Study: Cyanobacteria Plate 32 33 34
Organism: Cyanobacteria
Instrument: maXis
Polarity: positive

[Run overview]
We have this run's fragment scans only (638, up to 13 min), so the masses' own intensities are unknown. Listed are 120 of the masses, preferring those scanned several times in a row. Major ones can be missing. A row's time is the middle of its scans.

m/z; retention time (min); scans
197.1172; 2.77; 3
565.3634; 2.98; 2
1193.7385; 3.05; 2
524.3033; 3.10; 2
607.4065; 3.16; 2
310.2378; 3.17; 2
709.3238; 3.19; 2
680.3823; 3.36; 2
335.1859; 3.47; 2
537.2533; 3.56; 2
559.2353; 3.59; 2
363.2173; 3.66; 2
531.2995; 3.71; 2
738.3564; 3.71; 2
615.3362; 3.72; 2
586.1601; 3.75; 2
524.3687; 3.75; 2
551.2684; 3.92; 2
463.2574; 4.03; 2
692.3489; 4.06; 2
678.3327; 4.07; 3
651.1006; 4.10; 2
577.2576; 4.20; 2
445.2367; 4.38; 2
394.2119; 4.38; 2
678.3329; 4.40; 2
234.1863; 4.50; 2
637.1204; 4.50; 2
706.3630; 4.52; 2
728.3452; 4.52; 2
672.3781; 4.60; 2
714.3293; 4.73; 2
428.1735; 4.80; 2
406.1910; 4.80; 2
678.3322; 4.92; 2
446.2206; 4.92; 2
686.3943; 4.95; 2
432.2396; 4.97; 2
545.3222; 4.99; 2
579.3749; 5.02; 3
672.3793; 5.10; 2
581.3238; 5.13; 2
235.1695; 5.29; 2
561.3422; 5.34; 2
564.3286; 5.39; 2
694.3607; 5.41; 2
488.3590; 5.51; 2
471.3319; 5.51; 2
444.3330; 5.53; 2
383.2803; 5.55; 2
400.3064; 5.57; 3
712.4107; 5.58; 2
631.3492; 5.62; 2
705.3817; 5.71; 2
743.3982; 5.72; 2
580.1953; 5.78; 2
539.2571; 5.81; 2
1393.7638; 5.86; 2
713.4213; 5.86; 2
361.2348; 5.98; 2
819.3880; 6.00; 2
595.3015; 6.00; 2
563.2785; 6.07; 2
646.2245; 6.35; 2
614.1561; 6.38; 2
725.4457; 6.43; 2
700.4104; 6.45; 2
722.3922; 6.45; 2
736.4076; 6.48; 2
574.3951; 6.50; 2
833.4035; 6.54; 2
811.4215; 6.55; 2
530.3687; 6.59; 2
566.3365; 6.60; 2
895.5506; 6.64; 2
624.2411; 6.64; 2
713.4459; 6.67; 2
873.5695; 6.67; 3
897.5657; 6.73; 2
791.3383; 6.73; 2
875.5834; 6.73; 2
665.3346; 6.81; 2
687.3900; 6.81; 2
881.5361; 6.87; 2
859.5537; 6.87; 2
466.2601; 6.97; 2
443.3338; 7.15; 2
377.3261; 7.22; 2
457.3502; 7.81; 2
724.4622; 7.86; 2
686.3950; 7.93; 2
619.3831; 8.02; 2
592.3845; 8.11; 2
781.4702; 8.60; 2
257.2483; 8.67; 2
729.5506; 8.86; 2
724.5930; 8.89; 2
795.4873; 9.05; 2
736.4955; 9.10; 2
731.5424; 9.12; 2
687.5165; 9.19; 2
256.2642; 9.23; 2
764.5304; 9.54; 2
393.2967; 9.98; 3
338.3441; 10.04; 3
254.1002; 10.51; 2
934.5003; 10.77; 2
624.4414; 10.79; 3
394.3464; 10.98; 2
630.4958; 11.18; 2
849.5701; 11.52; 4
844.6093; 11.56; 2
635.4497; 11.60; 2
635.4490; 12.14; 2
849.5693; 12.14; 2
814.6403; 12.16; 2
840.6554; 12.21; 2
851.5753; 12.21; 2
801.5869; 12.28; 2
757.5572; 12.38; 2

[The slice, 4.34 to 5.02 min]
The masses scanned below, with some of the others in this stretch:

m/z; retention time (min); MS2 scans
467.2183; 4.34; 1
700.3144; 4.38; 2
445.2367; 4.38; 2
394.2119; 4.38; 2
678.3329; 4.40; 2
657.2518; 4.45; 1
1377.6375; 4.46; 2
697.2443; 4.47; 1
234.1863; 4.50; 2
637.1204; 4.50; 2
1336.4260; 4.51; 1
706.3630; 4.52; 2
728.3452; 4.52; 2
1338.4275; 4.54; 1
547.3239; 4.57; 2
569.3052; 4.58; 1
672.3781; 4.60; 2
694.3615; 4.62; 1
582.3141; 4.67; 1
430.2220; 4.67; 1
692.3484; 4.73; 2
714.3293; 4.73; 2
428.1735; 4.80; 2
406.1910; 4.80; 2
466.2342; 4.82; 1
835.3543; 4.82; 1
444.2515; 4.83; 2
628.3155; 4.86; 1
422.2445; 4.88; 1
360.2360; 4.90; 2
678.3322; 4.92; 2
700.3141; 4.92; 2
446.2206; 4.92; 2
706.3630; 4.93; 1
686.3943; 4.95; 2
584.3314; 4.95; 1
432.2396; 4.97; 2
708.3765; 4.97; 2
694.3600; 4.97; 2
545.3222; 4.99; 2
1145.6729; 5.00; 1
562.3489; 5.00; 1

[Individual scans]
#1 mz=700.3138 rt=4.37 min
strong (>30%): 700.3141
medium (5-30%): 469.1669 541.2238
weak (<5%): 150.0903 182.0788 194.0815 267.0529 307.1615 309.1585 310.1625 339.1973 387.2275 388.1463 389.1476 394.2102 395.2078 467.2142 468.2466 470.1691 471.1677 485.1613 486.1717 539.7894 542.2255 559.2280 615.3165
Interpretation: C36H47N5NaO6S+; most likely C36H47N5O6S as [M+Na]+. No structure assigned.
Peak assignments:
- 182.0788: C7H13NNaO3+
- 194.0815: C10H12NO3+
- 700.3141: C36H47N5NaO6S+ (precursor)

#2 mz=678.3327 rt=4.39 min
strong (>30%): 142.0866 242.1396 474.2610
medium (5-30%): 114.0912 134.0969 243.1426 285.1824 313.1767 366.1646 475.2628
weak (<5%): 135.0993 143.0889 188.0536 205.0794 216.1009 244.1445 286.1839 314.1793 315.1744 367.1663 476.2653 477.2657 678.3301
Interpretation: Elutes with scan 1, and together they fit one molecule, C36H47N5O6S, as [M+Na]+ there and [M+H]+ here. That would make the ion C36H48N5O6S+.
Peak assignments:
- 114.0912: C6H12NO+
- 134.0969: C9H12N+
- 142.0866: C7H12NO2+
- 285.1824: C14H25N2O4+
- 313.1767: C15H25N2O5+
- 678.3301: C36H48N5O6S+ (precursor)

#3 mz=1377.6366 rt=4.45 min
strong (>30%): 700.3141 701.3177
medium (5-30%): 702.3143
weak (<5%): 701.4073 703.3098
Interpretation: Elutes with scan 1, and together they fit one molecule, C36H47N5O6S, as [M+Na]+ there and [2M+Na]+ here. The ion is then C72H94N10NaO12S2+.

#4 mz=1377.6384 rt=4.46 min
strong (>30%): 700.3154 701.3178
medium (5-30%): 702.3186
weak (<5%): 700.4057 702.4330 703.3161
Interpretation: Appears at about the same time as scan 1, and together they fit one molecule, C36H47N5O6S, as [M+Na]+ there and [2M+Na]+ here. That would make the ion C72H94N10NaO12S2+.

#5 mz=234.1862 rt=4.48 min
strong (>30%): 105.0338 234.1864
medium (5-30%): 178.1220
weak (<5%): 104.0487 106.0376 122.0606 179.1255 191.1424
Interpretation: Tentatively N,N-dibutylbenzamide, CCCCN(CCCC)C(=O)c1ccccc1 (C15H23NO, [M+H]+). Likely class: Benzene and substituted derivatives.
Chance of each structure for C15H23NO [M+H]+:
- N,N-dibutylbenzamide, CCCCN(CCCC)C(=O)c1ccccc1: 0.51
- none of these: 0.49
Peak assignments:
- 104.0487: C7H6N+ loss of C8H18O
- 105.0338: C7H5O+ loss of C8H19N
- 122.0606: C7H8NO+ loss of C8H16
- 178.1220: C11H16NO+ loss of C4H8
- 234.1864: C15H24NO+ (precursor)

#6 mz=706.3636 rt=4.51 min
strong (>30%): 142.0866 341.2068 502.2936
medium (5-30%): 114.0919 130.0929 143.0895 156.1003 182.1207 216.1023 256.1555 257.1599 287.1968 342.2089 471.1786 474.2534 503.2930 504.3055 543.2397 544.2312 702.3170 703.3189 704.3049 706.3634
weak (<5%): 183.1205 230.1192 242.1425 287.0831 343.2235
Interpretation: Ion formula probably C41H48N5O6+. Another ion of the same compound would help confirm this.
Peak assignments:
- 114.0919: C6H12NO+
- 142.0866: C7H12NO2+
- 216.1023: C13H14NO2+
- 257.1599: C11H21N4O3+
- 287.0831: C18H11N2O2+
- 287.1968: C14H27N2O4+
- 341.2068: C17H29N2O5+
- 343.2235: C17H31N2O5+
- 474.2534: C32H32N3O+
- 706.3634: C41H48N5O6+ (precursor)

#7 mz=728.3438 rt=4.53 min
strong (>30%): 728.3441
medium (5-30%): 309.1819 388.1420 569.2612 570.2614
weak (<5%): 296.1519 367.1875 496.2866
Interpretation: Ion formula probably C41H47N5NaO6+.

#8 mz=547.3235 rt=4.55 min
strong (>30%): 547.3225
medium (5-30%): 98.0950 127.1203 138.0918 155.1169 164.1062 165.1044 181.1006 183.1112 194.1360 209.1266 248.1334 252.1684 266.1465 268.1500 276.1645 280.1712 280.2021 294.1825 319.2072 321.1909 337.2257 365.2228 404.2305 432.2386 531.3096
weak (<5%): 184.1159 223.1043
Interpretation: C27H43N6O6+; most likely C27H42N6O6 as [M+H]+. No structure assigned. Likely class: Carboxylic acids and derivatives.
Chance of each structure for C27H42N6O6 [M+H]+:
- Westiellamide, CC(C)C1NC(=O)C2N=C(OC2C)C(C(C)C)NC(=O)C2N=C(OC2C)C(C(C)C)NC(=O)C2N=C1OC2C: 0.31
- none of these: 0.69
Peak assignments:
- 138.0918: C8H12NO+
- 155.1169: C8H15N2O+
- 164.1062: C10H14NO+
- 181.1006: C14H13+
- 183.1112: C7H13N5O+•
- 223.1043: C6H15N4O5+
- 266.1465: C8H20N5O5+
- 268.1500: C9H22N3O6+
- 280.1712: C19H22NO+
- 280.2021: C15H26N3O2+
- 321.1909: C16H25N4O3+
- 365.2228: C23H29N2O2+ loss of C4H14N4O4
- 547.3225: C27H43N6O6+ (precursor)

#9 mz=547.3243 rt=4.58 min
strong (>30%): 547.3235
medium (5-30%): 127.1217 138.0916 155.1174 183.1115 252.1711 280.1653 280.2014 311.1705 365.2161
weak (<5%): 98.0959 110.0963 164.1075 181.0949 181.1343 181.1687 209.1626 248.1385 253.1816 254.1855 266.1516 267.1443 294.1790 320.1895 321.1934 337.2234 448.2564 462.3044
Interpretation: C27H43N6O6+; most likely C27H42N6O6 as [M+H]+. No structure assigned.
Chance of each structure for C27H42N6O6 [M+H]+:
- Westiellamide, CC(C)C1NC(=O)C2N=C(OC2C)C(C(C)C)NC(=O)C2N=C(OC2C)C(C(C)C)NC(=O)C2N=C1OC2C: 0.32
- none of these: 0.68
Peak assignments:
- 98.0959: C6H12N+
- 110.0963: C7H12N+
- 138.0916: C8H12NO+
- 155.1174: C8H15N2O+
- 164.1075: C10H14NO+
- 181.1343: C10H17N2O+
- 181.1687: C11H21N2+
- 209.1626: C10H19N5+•
- 248.1385: C13H18N3O2+
- 252.1711: C13H22N3O2+
- 253.1816: C18H23N+•
- 254.1855: C13H24N3O2+
- 267.1443: C12H19N4O3+
- 280.1653: C14H22N3O3+
- 280.2014: C15H26N3O2+
- 311.1705: C14H23N4O4+
- 320.1895: C21H24N2O+•
- 337.2234: C17H29N4O3+
- 448.2564: C22H34N5O5+ loss of C5H9NO
- 462.3044: C24H40N5O4+ loss of C3H3NO2
- 547.3235: C27H43N6O6+ (precursor)

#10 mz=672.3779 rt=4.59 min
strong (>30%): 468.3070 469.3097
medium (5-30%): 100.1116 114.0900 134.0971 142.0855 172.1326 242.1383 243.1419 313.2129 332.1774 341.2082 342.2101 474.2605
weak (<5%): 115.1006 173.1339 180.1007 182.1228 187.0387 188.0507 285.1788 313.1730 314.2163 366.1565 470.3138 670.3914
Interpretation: Fragments with one fitting formula: 134.0971 C9H12N+, 100.1116 C6H14N+. Formula: undetermined. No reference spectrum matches.

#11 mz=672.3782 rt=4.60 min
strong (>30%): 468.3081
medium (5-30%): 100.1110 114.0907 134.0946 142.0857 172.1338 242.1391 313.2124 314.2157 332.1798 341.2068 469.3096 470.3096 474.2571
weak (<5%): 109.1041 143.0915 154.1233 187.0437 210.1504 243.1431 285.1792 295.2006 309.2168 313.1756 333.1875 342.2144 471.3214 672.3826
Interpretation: Fragments with one fitting formula: 172.1338 C9H18NO2+, 100.1110 C6H14N+. Formula: undetermined. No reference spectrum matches.

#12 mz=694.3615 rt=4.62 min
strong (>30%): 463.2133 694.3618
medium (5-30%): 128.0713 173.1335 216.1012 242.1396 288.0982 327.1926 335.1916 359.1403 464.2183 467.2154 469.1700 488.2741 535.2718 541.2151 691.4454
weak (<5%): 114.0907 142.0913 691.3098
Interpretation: Fragments with one fitting formula: 173.1335 C13H17+, 128.0713 C6H10NO2+. Formula: undetermined. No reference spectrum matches.

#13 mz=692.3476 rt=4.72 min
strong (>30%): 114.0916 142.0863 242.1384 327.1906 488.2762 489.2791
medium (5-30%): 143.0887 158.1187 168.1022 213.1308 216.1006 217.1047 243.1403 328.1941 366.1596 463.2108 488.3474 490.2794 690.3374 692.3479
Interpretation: C37H50N5O6S+; most likely C37H49N5O6S as [M+H]+. No structure assigned. Another ion of the same compound would help confirm this.
Peak assignments:
- 114.0916: C6H12NO+
- 142.0863: C7H12NO2+
- 168.1022: C9H14NO2+
- 213.1308: C12H21OS+
- 217.1047: C14H17S+
- 463.2108: C28H31O6+
- 692.3479: C37H50N5O6S+ (precursor)

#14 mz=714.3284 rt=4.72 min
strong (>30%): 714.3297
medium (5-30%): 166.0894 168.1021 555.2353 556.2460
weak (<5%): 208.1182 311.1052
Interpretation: Appears at about the same time as scan 13, and together they fit one molecule, C37H49N5O6S, as [M+H]+ there and [M+Na]+ here. So this ion is probably C37H49N5NaO6S+.
Peak assignments:
- 166.0894: C6H16NO2S+
- 168.1021: C9H14NO2+
- 714.3297: C37H49N5NaO6S+ (precursor)

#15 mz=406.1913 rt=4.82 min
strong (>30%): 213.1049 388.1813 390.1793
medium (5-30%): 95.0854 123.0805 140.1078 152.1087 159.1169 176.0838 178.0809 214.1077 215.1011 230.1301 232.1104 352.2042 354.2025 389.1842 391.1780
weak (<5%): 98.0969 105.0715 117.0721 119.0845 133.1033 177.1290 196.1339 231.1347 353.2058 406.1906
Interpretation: Losses from the precursor: H2O to 388.1813. Fragments with one fitting formula: 159.1169 C12H15+, 140.1078 C8H14NO+, 95.0854 C7H11+. Formula: undetermined. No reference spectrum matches.

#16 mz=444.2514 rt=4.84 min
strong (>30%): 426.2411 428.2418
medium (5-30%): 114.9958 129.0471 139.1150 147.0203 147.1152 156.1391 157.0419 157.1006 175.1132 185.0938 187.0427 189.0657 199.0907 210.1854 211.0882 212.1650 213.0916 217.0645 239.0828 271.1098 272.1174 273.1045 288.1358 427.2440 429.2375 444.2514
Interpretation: Losses from the precursor: H2O to 426.2411. Fragments with one fitting formula: 157.1006 C12H13+, 156.1391 C9H18NO+. Formula: undetermined. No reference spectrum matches.

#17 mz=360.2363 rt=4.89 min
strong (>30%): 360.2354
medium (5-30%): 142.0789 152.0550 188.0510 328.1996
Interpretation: Ion formula probably C22H34NOS+. This scan alone may not settle the call.

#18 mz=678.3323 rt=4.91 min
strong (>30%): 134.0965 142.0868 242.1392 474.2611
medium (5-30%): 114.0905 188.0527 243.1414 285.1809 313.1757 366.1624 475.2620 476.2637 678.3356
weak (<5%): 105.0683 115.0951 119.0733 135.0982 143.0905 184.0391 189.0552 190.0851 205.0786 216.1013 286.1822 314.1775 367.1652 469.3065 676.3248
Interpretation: C36H48N5O6S+; most likely C36H47N5O6S as [M+H]+. No structure assigned.
Peak assignments:
- 114.0905: C6H12NO+
- 134.0965: C9H12N+
- 142.0868: C7H12NO2+
- 188.0527: C11H10NS+
- 285.1809: C14H25N2O4+
- 313.1757: C15H25N2O5+
- 678.3356: C36H48N5O6S+ (precursor)

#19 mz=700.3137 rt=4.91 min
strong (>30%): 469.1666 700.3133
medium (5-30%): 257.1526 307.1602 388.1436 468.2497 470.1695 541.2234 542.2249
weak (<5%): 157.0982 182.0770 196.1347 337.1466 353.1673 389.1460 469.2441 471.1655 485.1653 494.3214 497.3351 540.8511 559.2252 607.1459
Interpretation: Elutes with scan 18, and together they fit one molecule, C36H47N5O6S, as [M+H]+ there and [M+Na]+ here. The ion is then C36H47N5NaO6S+.
Peak assignments:
- 182.0770: C4H12N3O5+
- 700.3133: C36H47N5NaO6S+ (precursor)

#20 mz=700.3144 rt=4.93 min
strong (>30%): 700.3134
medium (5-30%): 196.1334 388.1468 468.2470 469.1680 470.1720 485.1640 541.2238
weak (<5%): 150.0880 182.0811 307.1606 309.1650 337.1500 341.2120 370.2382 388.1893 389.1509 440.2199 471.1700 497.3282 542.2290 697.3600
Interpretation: Elutes with scan 18, and the two masses fit one molecule, C36H47N5O6S, as [M+H]+ there and [M+Na]+ here. The ion is then C36H47N5NaO6S+.
Peak assignments:
- 182.0811: C9H12NO3+
- 196.1334: C11H18NO2+
- 700.3134: C36H47N5NaO6S+ (precursor)

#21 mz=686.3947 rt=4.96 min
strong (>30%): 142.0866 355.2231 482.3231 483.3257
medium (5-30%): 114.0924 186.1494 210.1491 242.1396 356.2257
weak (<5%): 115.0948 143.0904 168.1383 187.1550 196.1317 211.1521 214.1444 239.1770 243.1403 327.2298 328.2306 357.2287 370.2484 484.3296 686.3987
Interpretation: Fragments with one fitting formula: 142.0866 C7H12NO2+, 114.0924 C6H12NO+. Formula: undetermined. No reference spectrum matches.

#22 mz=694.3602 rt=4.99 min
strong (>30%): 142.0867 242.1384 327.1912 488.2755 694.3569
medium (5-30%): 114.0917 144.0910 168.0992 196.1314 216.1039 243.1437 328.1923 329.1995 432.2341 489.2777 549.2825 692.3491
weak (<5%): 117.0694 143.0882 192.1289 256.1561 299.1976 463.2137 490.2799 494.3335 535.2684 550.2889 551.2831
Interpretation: Fragments with one fitting formula: 142.0867 C7H12NO2+, 114.0917 C6H12NO+. Formula: undetermined. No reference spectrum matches.

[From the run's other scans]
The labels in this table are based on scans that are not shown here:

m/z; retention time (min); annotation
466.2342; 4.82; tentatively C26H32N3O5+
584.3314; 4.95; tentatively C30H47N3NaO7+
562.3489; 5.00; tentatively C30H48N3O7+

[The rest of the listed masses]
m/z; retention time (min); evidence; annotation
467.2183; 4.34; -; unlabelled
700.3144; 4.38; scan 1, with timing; probably [M+Na]+ of the molecule that gives 678.3329 (C36H47N5O6S)
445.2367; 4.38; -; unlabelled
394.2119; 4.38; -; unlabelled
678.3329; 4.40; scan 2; probably C36H47N5O6S [M+H]+
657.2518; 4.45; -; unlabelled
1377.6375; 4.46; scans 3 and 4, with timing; probably [2M+Na]+ of the molecule that gives 678.3329 (C36H47N5O6S)
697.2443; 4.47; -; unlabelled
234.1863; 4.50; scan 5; tentatively N,N-dibutylbenzamide, C15H23NO [M+H]+, usually a lab contaminant
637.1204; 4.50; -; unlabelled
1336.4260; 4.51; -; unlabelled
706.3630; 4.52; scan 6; tentatively C41H48N5O6+
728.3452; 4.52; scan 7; tentatively C41H47N5NaO6+
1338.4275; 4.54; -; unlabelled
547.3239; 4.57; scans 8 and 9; probably C27H42N6O6 [M+H]+
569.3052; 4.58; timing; probably [M+Na]+ of the molecule that gives 547.3239 (C27H42N6O6)
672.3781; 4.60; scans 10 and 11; unlabelled
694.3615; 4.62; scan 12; unlabelled
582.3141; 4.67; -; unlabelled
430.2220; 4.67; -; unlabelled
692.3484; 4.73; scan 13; probably C37H49N5O6S [M+H]+
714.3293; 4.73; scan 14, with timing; probably [M+Na]+ of the molecule that gives 692.3484 (C37H49N5O6S)
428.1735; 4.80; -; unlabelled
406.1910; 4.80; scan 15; unlabelled
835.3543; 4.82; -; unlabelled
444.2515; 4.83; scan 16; unlabelled
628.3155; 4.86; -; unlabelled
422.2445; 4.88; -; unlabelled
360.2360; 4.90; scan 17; tentatively C22H34NOS+
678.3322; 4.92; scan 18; probably C36H47N5O6S [M+H]+
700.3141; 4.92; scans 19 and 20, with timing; probably [M+Na]+ of the molecule that gives 678.3322 (C36H47N5O6S)
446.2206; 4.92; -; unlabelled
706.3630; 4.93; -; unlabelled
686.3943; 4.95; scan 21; unlabelled
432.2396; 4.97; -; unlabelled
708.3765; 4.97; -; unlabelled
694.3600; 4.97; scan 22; unlabelled
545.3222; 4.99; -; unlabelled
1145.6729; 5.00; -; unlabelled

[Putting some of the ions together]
- At 4.40 min, 3 masses probably come from one molecule, C36H47N5O6S: 678.3329 [M+H]+, 700.3144 [M+Na]+ and 1377.6375 [2M+Na]+.
- At 4.57 min, 2 masses probably come from one molecule, C27H42N6O6: 547.3239 [M+H]+ and 569.3052 [M+Na]+.
- At 4.73 min, 2 masses probably come from one molecule, C37H49N5O6S: 692.3484 [M+H]+ and 714.3293 [M+Na]+.
- At 4.92 min, 2 masses probably come from one molecule, C36H47N5O6S: 678.3322 [M+H]+ and 700.3141 [M+Na]+.